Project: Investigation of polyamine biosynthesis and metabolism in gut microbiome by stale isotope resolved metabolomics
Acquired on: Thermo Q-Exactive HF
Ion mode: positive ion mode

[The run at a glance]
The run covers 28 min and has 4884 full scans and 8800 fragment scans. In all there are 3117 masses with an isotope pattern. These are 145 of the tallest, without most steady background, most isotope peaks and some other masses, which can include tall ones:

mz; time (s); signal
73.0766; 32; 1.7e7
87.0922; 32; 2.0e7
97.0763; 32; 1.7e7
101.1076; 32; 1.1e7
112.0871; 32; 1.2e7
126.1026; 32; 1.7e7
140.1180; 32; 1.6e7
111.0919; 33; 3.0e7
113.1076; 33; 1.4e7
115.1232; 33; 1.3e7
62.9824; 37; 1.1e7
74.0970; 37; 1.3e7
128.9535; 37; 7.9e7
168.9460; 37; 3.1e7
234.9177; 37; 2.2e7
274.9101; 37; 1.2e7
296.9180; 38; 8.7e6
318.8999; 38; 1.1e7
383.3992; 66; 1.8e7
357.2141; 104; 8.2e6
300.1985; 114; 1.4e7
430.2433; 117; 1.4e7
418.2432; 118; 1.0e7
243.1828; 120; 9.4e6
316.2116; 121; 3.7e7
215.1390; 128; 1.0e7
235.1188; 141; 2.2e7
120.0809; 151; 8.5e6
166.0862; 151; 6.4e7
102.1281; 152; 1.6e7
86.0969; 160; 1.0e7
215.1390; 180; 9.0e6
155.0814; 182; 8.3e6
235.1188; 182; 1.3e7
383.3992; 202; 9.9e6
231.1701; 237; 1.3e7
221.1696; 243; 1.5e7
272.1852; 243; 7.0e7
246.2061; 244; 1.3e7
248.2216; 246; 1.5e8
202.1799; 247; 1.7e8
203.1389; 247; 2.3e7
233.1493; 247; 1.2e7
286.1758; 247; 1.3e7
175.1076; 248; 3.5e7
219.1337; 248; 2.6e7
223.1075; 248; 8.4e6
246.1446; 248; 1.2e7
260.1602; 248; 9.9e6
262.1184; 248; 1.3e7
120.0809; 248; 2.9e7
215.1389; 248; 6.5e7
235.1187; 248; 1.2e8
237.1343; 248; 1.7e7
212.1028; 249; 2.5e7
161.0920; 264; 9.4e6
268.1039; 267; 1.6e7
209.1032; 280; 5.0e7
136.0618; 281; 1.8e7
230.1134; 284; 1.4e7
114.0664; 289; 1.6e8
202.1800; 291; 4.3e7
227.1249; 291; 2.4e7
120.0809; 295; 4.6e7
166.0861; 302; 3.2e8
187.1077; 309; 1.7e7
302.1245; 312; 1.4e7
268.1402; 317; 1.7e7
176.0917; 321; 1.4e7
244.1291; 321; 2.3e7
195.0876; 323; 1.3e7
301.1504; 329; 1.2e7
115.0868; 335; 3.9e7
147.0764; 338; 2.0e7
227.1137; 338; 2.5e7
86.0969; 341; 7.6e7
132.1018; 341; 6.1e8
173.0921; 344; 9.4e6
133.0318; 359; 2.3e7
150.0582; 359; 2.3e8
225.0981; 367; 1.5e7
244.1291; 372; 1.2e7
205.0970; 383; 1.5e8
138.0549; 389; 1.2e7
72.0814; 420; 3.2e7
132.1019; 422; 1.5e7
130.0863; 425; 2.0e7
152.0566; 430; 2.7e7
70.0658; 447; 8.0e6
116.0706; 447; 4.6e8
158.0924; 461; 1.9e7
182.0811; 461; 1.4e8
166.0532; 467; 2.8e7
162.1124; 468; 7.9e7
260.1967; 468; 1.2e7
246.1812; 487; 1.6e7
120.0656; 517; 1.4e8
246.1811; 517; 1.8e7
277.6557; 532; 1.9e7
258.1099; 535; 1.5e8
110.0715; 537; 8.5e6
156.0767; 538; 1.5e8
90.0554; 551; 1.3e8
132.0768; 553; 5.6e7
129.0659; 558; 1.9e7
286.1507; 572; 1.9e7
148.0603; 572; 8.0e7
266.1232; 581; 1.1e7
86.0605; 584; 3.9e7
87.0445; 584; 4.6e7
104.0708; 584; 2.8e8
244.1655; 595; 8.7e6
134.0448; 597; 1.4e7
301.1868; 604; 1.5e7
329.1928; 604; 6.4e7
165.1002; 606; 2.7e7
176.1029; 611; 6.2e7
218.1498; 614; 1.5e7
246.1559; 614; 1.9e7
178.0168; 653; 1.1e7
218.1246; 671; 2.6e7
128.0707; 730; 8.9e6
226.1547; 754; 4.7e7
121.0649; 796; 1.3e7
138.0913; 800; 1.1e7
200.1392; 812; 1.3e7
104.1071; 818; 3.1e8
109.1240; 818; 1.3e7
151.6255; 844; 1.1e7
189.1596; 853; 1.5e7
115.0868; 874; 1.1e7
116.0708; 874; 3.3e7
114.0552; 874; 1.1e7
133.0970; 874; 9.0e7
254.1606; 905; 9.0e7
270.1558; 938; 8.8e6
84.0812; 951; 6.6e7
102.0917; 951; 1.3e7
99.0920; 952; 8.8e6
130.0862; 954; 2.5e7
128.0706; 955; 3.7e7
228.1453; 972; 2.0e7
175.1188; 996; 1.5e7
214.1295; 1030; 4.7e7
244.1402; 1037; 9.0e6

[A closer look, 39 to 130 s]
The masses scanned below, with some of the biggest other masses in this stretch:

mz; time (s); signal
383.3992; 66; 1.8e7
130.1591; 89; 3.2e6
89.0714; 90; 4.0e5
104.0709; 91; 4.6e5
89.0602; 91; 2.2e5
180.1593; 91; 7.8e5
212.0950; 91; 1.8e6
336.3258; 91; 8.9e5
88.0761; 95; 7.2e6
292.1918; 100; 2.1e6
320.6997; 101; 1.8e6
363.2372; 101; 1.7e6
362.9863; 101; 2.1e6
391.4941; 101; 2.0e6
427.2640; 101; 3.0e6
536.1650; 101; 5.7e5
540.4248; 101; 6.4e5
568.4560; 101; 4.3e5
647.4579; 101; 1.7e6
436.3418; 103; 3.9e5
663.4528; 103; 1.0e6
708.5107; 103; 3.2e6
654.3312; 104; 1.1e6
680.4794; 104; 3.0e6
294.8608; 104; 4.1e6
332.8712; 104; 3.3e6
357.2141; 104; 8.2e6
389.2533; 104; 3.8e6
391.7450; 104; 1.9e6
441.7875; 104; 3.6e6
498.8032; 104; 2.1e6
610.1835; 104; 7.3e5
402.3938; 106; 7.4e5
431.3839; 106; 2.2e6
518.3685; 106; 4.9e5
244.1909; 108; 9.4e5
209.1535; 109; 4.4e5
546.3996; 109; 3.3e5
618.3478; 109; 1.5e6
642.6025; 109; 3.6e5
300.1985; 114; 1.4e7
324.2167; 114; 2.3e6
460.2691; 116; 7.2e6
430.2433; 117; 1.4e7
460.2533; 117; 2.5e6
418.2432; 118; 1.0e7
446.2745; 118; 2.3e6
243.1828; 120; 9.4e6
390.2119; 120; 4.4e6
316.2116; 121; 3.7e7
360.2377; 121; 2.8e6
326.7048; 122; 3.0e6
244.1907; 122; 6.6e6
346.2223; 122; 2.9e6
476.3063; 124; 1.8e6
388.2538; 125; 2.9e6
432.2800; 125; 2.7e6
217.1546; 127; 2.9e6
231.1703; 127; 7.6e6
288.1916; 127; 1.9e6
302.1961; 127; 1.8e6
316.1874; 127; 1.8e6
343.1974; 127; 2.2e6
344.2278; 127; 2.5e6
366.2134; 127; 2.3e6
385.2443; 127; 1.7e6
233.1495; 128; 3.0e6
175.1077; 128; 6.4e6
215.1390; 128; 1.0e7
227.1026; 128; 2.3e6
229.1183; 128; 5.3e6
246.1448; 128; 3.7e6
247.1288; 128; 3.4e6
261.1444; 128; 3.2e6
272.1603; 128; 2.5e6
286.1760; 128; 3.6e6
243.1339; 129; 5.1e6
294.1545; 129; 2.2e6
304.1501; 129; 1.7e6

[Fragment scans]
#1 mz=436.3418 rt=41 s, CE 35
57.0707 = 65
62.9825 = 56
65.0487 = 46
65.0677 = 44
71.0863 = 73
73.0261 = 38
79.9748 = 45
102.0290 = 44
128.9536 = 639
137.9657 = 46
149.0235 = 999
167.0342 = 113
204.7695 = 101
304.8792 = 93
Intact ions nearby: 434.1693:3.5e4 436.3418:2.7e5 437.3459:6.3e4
Ion formula C26H46NO4+; adduct and structure open.
Peaks:
- m/z 167.0342 C8H7O4+
- m/z 149.0235 C8H5O3+
- m/z 71.0863 C5H11+
- m/z 57.0707 C4H9+
Possible structures for C26H42O4 [M+NH4]+ (probability):
- Dinonyl phthalate, CCCCCCCCCOC(=O)c1ccccc1C(=O)OCCCCCCCCC (0.14)
- Octyl decyl phthalate, CCCCCCCCCCOC(=O)c1ccccc1C(=O)OCCCCCCCC (0.06)
- 2-octadecoxycarbonylbenzoic acid, CCCCCCCCCCCCCCCCCCOC(=O)c1ccccc1C(=O)O (0.05)
- none of these (0.75)

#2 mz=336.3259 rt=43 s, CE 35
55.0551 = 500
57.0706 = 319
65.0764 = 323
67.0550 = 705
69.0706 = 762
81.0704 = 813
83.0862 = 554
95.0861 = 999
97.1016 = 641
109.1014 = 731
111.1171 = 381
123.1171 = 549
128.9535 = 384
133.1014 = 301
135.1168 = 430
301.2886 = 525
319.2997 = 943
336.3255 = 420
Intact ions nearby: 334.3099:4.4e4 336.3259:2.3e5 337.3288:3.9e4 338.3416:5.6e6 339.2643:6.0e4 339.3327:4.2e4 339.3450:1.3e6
Tentatively the lipid FA 22:2 amide (C22H41NO, [M+H]+).
Peaks:
- m/z 336.3255 precursor
- m/z 319.2997 C22H39O+
- m/z 135.1168 C10H15+
- m/z 133.1014 C10H13+
- m/z 123.1171 C9H15+
- m/z 111.1171 C8H15+
- m/z 109.1014 C8H13+
- m/z 97.1016 C7H13+
- m/z 95.0861 C7H11+
- m/z 83.0862 C6H11+
- m/z 81.0704 C6H9+
- m/z 69.0706 C5H9+
- m/z 67.0550 C5H7+
- m/z 57.0706 C4H9+
- m/z 55.0551 C4H7+

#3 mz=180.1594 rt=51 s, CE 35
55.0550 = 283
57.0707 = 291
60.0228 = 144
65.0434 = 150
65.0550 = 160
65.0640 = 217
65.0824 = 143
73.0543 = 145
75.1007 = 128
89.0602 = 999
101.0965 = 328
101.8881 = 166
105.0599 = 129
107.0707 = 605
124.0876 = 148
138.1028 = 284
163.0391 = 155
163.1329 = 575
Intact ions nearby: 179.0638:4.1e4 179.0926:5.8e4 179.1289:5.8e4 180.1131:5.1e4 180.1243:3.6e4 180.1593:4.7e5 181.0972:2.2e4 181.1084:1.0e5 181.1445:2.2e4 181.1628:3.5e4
Ion formula C8H22NO3+; adduct and structure open.
Peaks:
- m/z 163.1329 C8H19O3+
- m/z 107.0707 C4H11O3+
- m/z 101.0965 C6H13O+
- m/z 89.0602 C4H9O2+
- m/z 57.0707 C4H9+
- m/z 55.0550 C4H7+

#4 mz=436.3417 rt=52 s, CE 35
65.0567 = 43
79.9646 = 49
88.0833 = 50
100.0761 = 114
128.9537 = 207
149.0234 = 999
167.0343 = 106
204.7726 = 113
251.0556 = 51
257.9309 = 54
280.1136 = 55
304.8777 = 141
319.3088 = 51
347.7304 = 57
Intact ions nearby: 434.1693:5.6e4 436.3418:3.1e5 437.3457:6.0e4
Ion formula probably C26H46NO4+. Likely class: Benzene and substituted derivatives.
Peaks:
- m/z 167.0343 C8H7O4+
- m/z 149.0234 C8H5O3+
Possible structures for C26H42O4 [M+NH4]+ (probability):
- Dinonyl phthalate, CCCCCCCCCOC(=O)c1ccccc1C(=O)OCCCCCCCCC (0.14)
- 2-octadecoxycarbonylbenzoic acid, CCCCCCCCCCCCCCCCCCOC(=O)c1ccccc1C(=O)O (0.07)
- bis(2-ethylheptyl) benzene-1,2-dicarboxylate, CCCCCC(CC)COC(=O)c1ccccc1C(=O)OCC(CC)CCCCC (0.04)
- Octyl decyl phthalate, CCCCCCCCCCOC(=O)c1ccccc1C(=O)OCCCCCCCC (0.04)
- 2-(16-methylheptadecan-7-yloxycarbonyl)benzoic acid, CCCCCCC(CCCCCCCCC(C)C)OC(=O)c1ccccc1C(=O)O (0.04)
- none of these (0.67)

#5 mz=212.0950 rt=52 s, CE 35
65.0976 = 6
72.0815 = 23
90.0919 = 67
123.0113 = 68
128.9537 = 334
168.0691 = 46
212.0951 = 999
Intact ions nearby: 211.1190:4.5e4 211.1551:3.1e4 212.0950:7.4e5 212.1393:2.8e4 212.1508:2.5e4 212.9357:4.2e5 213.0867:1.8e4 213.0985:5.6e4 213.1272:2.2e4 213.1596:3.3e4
Ion formula C7H18NO4S+; adduct and structure open.

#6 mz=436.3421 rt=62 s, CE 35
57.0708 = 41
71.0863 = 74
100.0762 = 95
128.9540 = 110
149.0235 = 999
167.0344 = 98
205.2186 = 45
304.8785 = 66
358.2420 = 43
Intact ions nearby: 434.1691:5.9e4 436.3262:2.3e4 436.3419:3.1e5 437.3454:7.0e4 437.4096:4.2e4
Ion C26H46NO4+, likely [M+NH4]+ of C26H42O4; structure open.
Peaks:
- m/z 167.0344 C8H7O4+
- m/z 149.0235 C8H5O3+
- m/z 71.0863 C5H11+
- m/z 57.0708 C4H9+
Possible structures for C26H42O4 [M+NH4]+ (probability):
- Dinonyl phthalate, CCCCCCCCCOC(=O)c1ccccc1C(=O)OCCCCCCCCC (0.11)
- Octyl decyl phthalate, CCCCCCCCCCOC(=O)c1ccccc1C(=O)OCCCCCCCC (0.05)
- 1-O-heptyl 2-O-undecyl benzene-1,2-dicarboxylate, CCCCCCCCCCCOC(=O)c1ccccc1C(=O)OCCCCCCC (0.04)
- bis(2-ethylheptyl) benzene-1,2-dicarboxylate, CCCCCC(CC)COC(=O)c1ccccc1C(=O)OCC(CC)CCCCC (0.03)
- none of these (0.77)

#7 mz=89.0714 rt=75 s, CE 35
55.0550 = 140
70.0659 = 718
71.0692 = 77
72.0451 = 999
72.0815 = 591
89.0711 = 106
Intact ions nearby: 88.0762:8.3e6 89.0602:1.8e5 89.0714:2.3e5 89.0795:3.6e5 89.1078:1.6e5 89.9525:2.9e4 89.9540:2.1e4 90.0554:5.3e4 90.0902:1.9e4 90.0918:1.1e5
Neutral losses: NH3 to 72.0451. Small ions: 72.0451 C3H6NO+. The spectrum may be mixed.

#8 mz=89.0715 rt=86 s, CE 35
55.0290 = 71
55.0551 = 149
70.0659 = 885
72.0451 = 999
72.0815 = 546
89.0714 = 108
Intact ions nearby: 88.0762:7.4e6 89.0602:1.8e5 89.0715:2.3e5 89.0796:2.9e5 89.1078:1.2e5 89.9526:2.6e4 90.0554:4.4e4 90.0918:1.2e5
Ion C3H9N2O+, likely [M+H]+ of C3H8N2O; structure open. The spectrum may be mixed.

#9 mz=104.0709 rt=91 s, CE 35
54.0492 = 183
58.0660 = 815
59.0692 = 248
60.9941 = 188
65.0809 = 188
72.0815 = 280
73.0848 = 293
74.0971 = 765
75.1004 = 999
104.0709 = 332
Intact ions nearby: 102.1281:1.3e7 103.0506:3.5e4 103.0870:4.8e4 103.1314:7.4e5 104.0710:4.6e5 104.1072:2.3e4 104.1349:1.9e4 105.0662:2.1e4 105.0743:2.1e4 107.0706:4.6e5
Ion formula C4H10NO2+; adduct and structure open.

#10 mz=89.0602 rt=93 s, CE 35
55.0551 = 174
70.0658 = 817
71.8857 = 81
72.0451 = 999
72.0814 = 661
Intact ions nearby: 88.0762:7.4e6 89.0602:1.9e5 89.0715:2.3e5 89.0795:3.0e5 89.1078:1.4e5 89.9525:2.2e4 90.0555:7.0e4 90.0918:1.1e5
Unknown. The spectrum may be mixed.

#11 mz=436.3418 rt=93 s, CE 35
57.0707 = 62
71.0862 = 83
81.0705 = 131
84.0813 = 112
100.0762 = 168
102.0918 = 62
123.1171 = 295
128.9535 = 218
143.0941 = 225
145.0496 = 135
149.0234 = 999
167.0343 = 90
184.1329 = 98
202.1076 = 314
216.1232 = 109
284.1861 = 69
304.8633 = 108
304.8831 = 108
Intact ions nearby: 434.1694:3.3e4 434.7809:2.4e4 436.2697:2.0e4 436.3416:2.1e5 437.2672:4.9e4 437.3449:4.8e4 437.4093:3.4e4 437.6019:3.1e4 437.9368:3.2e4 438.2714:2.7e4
Ion formula probably C26H46NO4+.
Peaks:
- m/z 284.1861 C15H26NO4+
- m/z 216.1232 C10H18NO4+
- m/z 202.1076 C9H16NO4+
- m/z 184.1329 C10H18NO2+
- m/z 167.0343 C8H7O4+
- m/z 149.0234 C8H5O3+
- m/z 145.0496 C6H9O4+
- m/z 123.1171 C9H15+
- m/z 102.0918 C5H12NO+
- m/z 100.0762 C5H10NO+
- m/z 84.0813 C5H10N+
- m/z 81.0705 C6H9+
- m/z 71.0862 C5H11+
- m/z 57.0707 C4H9+

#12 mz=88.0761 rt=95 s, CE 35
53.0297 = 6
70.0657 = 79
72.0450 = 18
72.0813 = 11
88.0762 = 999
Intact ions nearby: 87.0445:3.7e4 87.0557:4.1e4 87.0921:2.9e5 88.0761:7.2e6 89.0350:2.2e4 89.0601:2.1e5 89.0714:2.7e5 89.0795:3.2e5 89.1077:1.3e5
Ion C4H10NO+, likely [M+H]+ of C4H9NO; structure open.
Peaks:
- m/z 88.0762 precursor
- m/z 72.0450 C3H6NO+
- m/z 70.0657 C4H8N+

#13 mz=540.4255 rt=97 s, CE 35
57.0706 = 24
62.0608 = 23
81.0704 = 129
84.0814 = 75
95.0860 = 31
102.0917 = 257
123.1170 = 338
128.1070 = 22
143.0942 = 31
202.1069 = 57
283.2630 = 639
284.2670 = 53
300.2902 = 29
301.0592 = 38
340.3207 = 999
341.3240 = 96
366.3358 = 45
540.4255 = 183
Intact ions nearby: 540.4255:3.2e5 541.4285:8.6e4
Ion C31H58NO6+, likely [M+H]+ of C31H57NO6; structure open.
Peaks:
- m/z 540.4255 precursor
- m/z 283.2630 C18H35O2+
- m/z 202.1069 C9H16NO4+
- m/z 123.1170 C9H15+
- m/z 102.0917 C5H12NO+
- m/z 84.0814 C5H10N+
- m/z 81.0704 C6H9+
Possible structures for C31H57NO6 [M+H]+ (probability):
- CCCCCCCCCCCCCCCC(=O)OCCN1C(C)(C)CC(OC(=O)CCC(=O)O)CC1(C)C (in silico) (0.23)
- none of these (0.77)

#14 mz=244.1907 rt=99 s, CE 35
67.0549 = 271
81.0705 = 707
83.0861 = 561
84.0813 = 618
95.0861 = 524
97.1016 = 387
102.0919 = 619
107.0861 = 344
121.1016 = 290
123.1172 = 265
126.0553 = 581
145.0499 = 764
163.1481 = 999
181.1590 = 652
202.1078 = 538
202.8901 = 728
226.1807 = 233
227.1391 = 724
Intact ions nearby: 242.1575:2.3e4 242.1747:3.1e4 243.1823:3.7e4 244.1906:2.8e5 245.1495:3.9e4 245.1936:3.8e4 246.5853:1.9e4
Ion formula C13H26NO3+; adduct and structure open.
Peaks:
- m/z 226.1807 C13H24NO2+
- m/z 181.1590 C12H21O+
- m/z 163.1481 C12H19+
- m/z 123.1172 C9H15+
- m/z 121.1016 C9H13+
- m/z 107.0861 C8H11+
- m/z 97.1016 C7H13+
- m/z 95.0861 C7H11+
- m/z 83.0861 C6H11+
- m/z 81.0705 C6H9+
- m/z 67.0549 C5H7+

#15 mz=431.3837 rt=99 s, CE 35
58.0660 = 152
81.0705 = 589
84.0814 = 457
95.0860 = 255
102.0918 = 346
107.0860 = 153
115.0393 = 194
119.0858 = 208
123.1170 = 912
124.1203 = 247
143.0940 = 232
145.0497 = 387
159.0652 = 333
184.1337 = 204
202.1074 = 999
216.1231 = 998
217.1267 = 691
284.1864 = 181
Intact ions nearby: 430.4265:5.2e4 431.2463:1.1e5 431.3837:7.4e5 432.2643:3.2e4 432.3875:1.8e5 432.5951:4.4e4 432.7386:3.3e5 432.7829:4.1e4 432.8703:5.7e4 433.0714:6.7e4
Ranked ion formulas (unconfirmed): C24H51N2O4+, score 0.71. Assuming C24H51N2O4+: fragments: 216.1231 C10H18NO4+, 202.1074 C9H16NO4+, 184.1337 C10H18NO2+, 159.0652 C7H11O4+, 145.0497 C6H9O4+, 123.1170 C9H15+, 119.0858 C9H11+, 115.0393 C5H7O3+, 107.0860 C8H11+, 102.0918 C5H12NO+, 95.0860 C7H11+, 84.0814 C5H10N+, 81.0705 C6H9+, 58.0660 C3H8N+.

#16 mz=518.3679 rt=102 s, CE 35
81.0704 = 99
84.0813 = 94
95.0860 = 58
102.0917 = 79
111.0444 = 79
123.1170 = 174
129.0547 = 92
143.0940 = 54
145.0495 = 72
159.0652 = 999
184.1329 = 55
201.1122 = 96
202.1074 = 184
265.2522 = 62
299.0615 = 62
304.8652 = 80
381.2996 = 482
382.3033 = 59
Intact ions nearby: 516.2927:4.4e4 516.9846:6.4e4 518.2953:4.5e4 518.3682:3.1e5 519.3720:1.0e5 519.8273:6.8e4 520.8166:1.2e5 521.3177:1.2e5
Tentatively 2,3-diacetyloxypropyl 9-acetyloxyoctadecanoate, CCCCCCCCCC(CCCCCCCC(=O)OCC(COC(C)=O)OC(C)=O)OC(C)=O or a related isomer (C27H48O8, [M+NH4]+). A better scan would help confirm this.
Peaks:
- m/z 202.1074 C9H16NO4+
- m/z 201.1122 C10H17O4+
- m/z 184.1329 C10H18NO2+
- m/z 159.0652 C7H11O4+
- m/z 145.0495 C6H9O4+
- m/z 129.0547 C6H9O3+
- m/z 123.1170 C9H15+
- m/z 111.0444 C6H7O2+
- m/z 95.0860 C7H11+
- m/z 81.0704 C6H9+

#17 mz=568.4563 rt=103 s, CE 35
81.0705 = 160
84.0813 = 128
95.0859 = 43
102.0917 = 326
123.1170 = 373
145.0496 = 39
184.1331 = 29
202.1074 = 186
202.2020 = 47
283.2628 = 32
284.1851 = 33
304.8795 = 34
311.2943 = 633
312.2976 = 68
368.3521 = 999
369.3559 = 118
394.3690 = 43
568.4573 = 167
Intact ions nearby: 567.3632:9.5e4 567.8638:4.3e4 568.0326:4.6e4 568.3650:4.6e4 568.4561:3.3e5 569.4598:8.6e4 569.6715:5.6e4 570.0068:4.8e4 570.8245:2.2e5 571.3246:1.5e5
Ion C33H62NO6+, likely [M+H]+ of C33H61NO6; structure open. Likely class: Fatty Acyls.
Peaks:
- m/z 568.4573 precursor
- m/z 394.3690 C25H48NO2+
- m/z 368.3521 C23H46NO2+
- m/z 311.2943 C20H39O2+
- m/z 202.1074 C9H16NO4+
- m/z 123.1170 C9H15+
- m/z 102.0917 C5H12NO+
- m/z 95.0859 C7H11+
- m/z 84.0813 C5H10N+
- m/z 81.0705 C6H9+
Possible structures for C33H61NO6 [M+H]+ (probability):
- CCCCCCCCCCCCCCCCCC(=O)OCCN1C(C)(C)CC(OC(=O)CCC(=O)O)CC1(C)C (in silico) (0.22)
- none of these (0.78)

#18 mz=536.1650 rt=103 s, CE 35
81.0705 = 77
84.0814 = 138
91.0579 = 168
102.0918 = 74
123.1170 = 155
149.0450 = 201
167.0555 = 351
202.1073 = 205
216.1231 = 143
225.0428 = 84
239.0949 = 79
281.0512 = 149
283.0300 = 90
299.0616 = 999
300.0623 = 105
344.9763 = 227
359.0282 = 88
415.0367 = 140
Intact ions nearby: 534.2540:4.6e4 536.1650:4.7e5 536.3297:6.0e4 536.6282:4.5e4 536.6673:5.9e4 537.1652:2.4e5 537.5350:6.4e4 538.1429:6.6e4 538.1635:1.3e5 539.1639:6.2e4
Small ions: 149.0450 C5H9O5+, 123.1170 C9H15+, 102.0918 C5H12NO+, 84.0814 C5H10N+, 81.0705 C6H9+.

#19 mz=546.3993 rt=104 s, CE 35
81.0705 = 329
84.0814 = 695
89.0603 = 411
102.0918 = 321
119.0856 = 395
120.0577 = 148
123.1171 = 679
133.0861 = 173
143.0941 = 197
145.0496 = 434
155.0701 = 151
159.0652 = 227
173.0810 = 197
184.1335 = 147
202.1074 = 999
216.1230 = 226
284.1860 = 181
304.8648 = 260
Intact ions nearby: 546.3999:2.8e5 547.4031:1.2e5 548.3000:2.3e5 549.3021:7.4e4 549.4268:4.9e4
Ion formula probably C29H56NO8+. This spectrum alone may not be enough to confirm it.
Peaks:
- m/z 284.1860 C15H26NO4+
- m/z 216.1230 C10H18NO4+
- m/z 202.1074 C9H16NO4+
- m/z 184.1335 C10H18NO2+
- m/z 173.0810 C8H13O4+
- m/z 159.0652 C7H11O4+
- m/z 155.0701 C8H11O3+
- m/z 145.0496 C6H9O4+
- m/z 123.1171 C9H15+
- m/z 120.0577 C8H8O+•
- m/z 119.0856 C9H11+
- m/z 81.0705 C6H9+

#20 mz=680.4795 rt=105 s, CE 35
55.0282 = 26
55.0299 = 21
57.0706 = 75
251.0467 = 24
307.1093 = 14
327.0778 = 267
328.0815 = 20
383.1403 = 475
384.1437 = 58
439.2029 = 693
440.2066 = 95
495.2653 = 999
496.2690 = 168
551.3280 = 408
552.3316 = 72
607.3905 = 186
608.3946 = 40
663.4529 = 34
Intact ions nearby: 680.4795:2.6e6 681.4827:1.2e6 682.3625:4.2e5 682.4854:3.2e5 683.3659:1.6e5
Ion formula C42H67NO4P+; adduct and structure open.

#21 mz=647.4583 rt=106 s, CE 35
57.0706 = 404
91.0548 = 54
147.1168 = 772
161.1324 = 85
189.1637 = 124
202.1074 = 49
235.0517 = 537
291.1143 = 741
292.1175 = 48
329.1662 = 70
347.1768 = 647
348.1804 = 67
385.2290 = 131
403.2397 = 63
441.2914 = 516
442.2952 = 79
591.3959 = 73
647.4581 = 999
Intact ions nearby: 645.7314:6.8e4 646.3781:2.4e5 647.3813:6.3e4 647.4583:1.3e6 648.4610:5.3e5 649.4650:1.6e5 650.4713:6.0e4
Ion C42H64O3P+, likely [M+H]+ of C42H63O3P; structure open.
Peaks:
- m/z 647.4581 precursor
- m/z 591.3959 C38H56O3P+
- m/z 403.2397 C24H36O3P+
- m/z 347.1768 C20H28O3P+
- m/z 291.1143 C16H20O3P+
- m/z 235.0517 C12H12O3P+
- m/z 189.1637 C14H21+
- m/z 161.1324 C12H17+
- m/z 147.1168 C11H15+
- m/z 91.0548 C7H7+
- m/z 57.0706 C4H9+

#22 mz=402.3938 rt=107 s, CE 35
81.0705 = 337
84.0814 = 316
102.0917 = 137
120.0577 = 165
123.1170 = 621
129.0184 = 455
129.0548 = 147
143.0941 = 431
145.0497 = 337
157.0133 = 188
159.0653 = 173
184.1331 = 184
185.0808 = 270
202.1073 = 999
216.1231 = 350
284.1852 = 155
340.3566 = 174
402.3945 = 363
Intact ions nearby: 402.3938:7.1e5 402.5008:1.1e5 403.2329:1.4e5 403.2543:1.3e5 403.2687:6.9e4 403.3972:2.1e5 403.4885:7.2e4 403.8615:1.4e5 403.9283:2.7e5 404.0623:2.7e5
Small ions: 145.0497 C6H9O4+, 129.0548 C6H9O3+, 129.0184 C5H5O4+, 123.1170 C9H15+, 102.0917 C5H12NO+, 84.0814 C5H10N+, 81.0705 C6H9+. Possible markers: 84.0814 (lysine or pipecolate immonium).

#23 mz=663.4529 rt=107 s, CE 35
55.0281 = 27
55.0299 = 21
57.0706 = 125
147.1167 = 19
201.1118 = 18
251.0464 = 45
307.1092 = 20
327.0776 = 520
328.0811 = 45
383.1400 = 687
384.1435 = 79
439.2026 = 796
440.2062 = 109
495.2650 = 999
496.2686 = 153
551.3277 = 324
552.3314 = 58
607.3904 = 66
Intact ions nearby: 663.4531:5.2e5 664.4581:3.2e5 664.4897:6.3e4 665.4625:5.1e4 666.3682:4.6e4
Ion formula C42H64O4P+; adduct and structure open.

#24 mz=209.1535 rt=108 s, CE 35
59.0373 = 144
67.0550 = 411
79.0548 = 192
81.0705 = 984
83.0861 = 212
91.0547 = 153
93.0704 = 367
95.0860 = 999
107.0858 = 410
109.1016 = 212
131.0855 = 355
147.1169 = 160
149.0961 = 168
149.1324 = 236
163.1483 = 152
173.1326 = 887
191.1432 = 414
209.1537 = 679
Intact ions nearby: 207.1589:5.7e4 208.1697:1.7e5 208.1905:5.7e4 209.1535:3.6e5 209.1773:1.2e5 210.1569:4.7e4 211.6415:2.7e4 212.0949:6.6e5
Ion formula C13H21O2+; adduct and structure open.
Peaks:
- m/z 209.1537 precursor
- m/z 191.1432 C13H19O+
- m/z 173.1326 C13H17+
- m/z 163.1483 C12H19+
- m/z 149.1324 C11H17+
- m/z 149.0961 C10H13O+
- m/z 147.1169 C11H15+
- m/z 131.0855 C10H11+
- m/z 109.1016 C8H13+
- m/z 107.0858 C8H11+
- m/z 95.0860 C7H11+
- m/z 93.0704 C7H9+
- m/z 91.0547 C7H7+
- m/z 83.0861 C6H11+
- m/z 81.0705 C6H9+
- m/z 79.0548 C6H7+
- m/z 67.0550 C5H7+

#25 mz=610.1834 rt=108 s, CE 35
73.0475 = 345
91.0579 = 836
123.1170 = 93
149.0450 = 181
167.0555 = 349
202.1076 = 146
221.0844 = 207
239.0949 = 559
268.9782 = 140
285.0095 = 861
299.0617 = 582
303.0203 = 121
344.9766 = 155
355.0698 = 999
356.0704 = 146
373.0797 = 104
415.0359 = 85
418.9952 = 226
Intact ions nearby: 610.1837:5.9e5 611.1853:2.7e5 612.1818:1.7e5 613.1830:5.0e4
Reads as siloxane background ion.

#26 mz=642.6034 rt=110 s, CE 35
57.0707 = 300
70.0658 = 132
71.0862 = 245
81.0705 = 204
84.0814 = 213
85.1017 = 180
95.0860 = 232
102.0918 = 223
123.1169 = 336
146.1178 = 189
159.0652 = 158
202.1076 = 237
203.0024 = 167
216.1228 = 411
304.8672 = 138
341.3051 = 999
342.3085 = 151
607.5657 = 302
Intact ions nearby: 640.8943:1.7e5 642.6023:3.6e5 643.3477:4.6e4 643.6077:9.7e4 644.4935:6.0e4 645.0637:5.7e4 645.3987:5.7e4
Ion formula C39H80NO5+; adduct and structure open. Likely class: Glycerolipids.
Peaks:
- m/z 607.5657 C39H75O4+
- m/z 341.3051 C21H41O3+
- m/z 216.1228 C10H18NO4+
- m/z 202.1076 C9H16NO4+
- m/z 159.0652 C7H11O4+
- m/z 123.1169 C9H15+
- m/z 95.0860 C7H11+
- m/z 85.1017 C6H13+
- m/z 81.0705 C6H9+
- m/z 71.0862 C5H11+
- m/z 57.0707 C4H9+

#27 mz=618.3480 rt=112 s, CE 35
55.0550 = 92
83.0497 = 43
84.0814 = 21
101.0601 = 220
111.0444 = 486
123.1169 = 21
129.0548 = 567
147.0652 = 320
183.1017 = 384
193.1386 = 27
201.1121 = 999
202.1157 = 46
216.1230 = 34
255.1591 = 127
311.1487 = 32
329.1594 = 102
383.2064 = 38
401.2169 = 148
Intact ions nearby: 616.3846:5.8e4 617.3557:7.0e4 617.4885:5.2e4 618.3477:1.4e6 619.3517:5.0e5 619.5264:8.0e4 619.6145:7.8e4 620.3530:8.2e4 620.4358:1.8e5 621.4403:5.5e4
Likely (AA-BD)3 cyclic, O=C1CCCCC(=O)OCCCCOC(=O)CCCCC(=O)OCCCCOC(=O)CCCCC(=O)OCCCCO1 (C30H48O12, [M+NH4]+).
Peaks:
- m/z 401.2169 C20H33O8+
- m/z 329.1594 C16H25O7+
- m/z 255.1591 C14H23O4+
- m/z 201.1121 C10H17O4+
- m/z 183.1017 C10H15O3+
- m/z 147.0652 C6H11O4+
- m/z 129.0548 C6H9O3+
- m/z 111.0444 C6H7O2+
- m/z 101.0601 C5H9O2+
- m/z 83.0497 C5H7O+
- m/z 55.0550 C4H7+
Possible structures for C30H48O12 [M+NH4]+ (probability):
- (AA-BD)3 cyclic, O=C1CCCCC(=O)OCCCCOC(=O)CCCCC(=O)OCCCCOC(=O)CCCCC(=O)OCCCCO1 (0.80)
- none of these (0.20)

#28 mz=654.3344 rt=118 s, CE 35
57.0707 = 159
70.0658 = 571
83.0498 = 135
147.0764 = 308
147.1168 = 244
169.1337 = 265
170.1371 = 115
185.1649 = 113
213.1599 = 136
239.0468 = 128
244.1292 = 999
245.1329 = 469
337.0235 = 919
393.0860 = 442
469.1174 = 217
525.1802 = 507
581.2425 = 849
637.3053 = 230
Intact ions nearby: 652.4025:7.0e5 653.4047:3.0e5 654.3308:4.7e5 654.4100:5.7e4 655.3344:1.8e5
Small ions: 169.1337 C9H17N2O+, 147.1168 C11H15+, 147.0764 C5H11N2O3+, 83.0498 C5H7O+, 70.0658 C4H8N+. Possible markers: 70.0658 (proline immonium).

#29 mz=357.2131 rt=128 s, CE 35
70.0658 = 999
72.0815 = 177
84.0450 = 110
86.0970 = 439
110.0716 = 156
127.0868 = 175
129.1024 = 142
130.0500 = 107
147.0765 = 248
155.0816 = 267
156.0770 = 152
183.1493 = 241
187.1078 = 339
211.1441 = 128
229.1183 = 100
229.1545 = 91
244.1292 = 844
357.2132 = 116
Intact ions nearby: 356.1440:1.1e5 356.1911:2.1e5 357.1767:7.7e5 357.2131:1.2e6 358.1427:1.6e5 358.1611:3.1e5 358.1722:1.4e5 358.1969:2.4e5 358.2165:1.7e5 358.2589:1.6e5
Ion C16H29N4O5+, likely [M+H]+ of C16H28N4O5; structure open.
Peaks:
- m/z 357.2132 precursor
- m/z 244.1292 C10H18N3O4+
- m/z 229.1545 C11H21N2O3+
- m/z 229.1183 C10H17N2O4+
- m/z 211.1441 C11H19N2O2+
- m/z 187.1078 C8H15N2O3+
- m/z 183.1493 C10H19N2O+
- m/z 156.0770 C6H10N3O2+
- m/z 155.0816 C7H11N2O2+
- m/z 147.0765 C5H11N2O3+
- m/z 130.0500 C5H8NO3+
- m/z 129.1024 C6H13N2O+
- m/z 127.0868 C6H11N2O+
- m/z 110.0716 C5H8N3+
- m/z 86.0970 C5H12N+
- m/z 84.0450 C4H6NO+
- m/z 72.0815 C4H10N+
- m/z 70.0658 C4H8N+

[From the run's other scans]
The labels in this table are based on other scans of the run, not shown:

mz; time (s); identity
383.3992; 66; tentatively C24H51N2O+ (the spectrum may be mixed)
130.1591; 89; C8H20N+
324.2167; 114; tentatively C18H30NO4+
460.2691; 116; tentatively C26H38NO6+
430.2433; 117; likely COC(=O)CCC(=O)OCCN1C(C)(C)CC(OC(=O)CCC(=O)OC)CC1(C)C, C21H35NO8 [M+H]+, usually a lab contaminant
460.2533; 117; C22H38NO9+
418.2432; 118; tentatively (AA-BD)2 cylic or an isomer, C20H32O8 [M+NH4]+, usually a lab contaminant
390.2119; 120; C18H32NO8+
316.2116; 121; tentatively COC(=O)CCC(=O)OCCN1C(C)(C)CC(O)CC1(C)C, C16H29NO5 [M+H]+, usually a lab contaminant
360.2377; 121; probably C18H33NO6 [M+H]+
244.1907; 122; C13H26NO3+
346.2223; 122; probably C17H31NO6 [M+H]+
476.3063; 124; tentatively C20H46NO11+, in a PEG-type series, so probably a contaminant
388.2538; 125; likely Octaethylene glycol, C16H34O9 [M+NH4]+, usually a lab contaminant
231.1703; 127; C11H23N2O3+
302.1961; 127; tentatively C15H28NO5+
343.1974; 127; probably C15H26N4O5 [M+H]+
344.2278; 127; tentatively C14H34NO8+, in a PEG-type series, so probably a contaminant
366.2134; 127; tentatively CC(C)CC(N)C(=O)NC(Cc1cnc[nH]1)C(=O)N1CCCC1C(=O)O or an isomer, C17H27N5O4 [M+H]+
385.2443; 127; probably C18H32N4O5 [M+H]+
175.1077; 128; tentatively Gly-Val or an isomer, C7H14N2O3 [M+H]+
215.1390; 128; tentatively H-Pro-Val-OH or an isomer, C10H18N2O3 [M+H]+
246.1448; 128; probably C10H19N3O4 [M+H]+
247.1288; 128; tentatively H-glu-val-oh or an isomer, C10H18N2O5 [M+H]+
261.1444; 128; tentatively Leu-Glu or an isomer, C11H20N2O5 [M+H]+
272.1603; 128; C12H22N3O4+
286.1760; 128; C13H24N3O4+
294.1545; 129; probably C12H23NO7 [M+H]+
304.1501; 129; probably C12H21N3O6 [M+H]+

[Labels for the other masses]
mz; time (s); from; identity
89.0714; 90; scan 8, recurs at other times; probably C3H8N2O [M+H]+ (the spectrum may be mixed) (perhaps background, or a peak's tail)
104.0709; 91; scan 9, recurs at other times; probably C4H10NO2+ (perhaps background, or a peak's tail)
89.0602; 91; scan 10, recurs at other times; unlabelled (perhaps background, or a peak's tail)
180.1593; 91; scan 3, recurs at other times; C8H22NO3+ (perhaps background, or a peak's tail)
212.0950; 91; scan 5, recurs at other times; probably C7H18NO4S+ (perhaps background, or a peak's tail)
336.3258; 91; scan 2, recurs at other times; tentatively FA 22:2 amide, C22H41NO [M+H]+, usually a lab contaminant (perhaps background, or a peak's tail)
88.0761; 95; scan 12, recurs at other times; probably C4H9NO [M+H]+ (perhaps background, or a peak's tail)
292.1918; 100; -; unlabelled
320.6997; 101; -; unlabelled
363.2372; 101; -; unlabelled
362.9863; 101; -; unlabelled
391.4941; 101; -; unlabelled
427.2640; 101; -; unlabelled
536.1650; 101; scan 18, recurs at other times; unlabelled (perhaps background, or a peak's tail)
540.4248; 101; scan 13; probably C31H57NO6 [M+H]+
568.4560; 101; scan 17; probably C33H61NO6 [M+H]+
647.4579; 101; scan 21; probably C42H63O3P [M+H]+
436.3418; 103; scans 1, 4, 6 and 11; probably C26H42O4 [M+NH4]+
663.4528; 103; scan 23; probably C42H64O4P+
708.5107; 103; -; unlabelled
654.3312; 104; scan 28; unlabelled
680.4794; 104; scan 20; probably C42H67NO4P+
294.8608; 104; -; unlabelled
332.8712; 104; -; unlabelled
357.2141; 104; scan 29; probably C16H28N4O5 [M+H]+
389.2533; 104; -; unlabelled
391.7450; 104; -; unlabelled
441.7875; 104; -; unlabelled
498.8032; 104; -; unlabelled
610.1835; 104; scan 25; probably a siloxane background ion
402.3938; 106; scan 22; unlabelled
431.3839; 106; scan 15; unlabelled
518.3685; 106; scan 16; tentatively 2,3-diacetyloxypropyl 9-acetyloxyoctadecanoate or an isomer, C27H48O8 [M+NH4]+
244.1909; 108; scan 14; C13H26NO3+
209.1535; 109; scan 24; C13H21O2+
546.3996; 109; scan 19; tentatively C29H56NO8+
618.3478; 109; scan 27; likely (AA-BD)3 cyclic, C30H48O12 [M+NH4]+, usually a lab contaminant
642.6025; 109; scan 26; C39H80NO5+
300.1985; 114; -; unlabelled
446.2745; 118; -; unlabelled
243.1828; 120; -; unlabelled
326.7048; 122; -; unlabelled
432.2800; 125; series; probably an ethoxylated polymer, one of a series with steps of C2H4O
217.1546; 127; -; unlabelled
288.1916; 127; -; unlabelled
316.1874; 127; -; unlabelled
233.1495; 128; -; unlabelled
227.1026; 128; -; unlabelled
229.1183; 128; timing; probably [M+H-H2O]+ of the molecule that gives 247.1288 (tentatively H-glu-val-oh or an isomer)
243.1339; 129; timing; probably [M+H-H2O]+ of the molecule that gives 261.1444 (tentatively Leu-Glu or an isomer)

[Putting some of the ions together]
- At 128 s, 2 masses probably come from one molecule, tentatively H-glu-val-oh or an isomer (C10H18N2O5): 247.1288 [M+H]+ and 229.1183 [M+H-H2O]+.
- At 128 s, 2 masses probably come from one molecule, tentatively Leu-Glu or an isomer (C11H20N2O5): 261.1444 [M+H]+ and 243.1339 [M+H-H2O]+.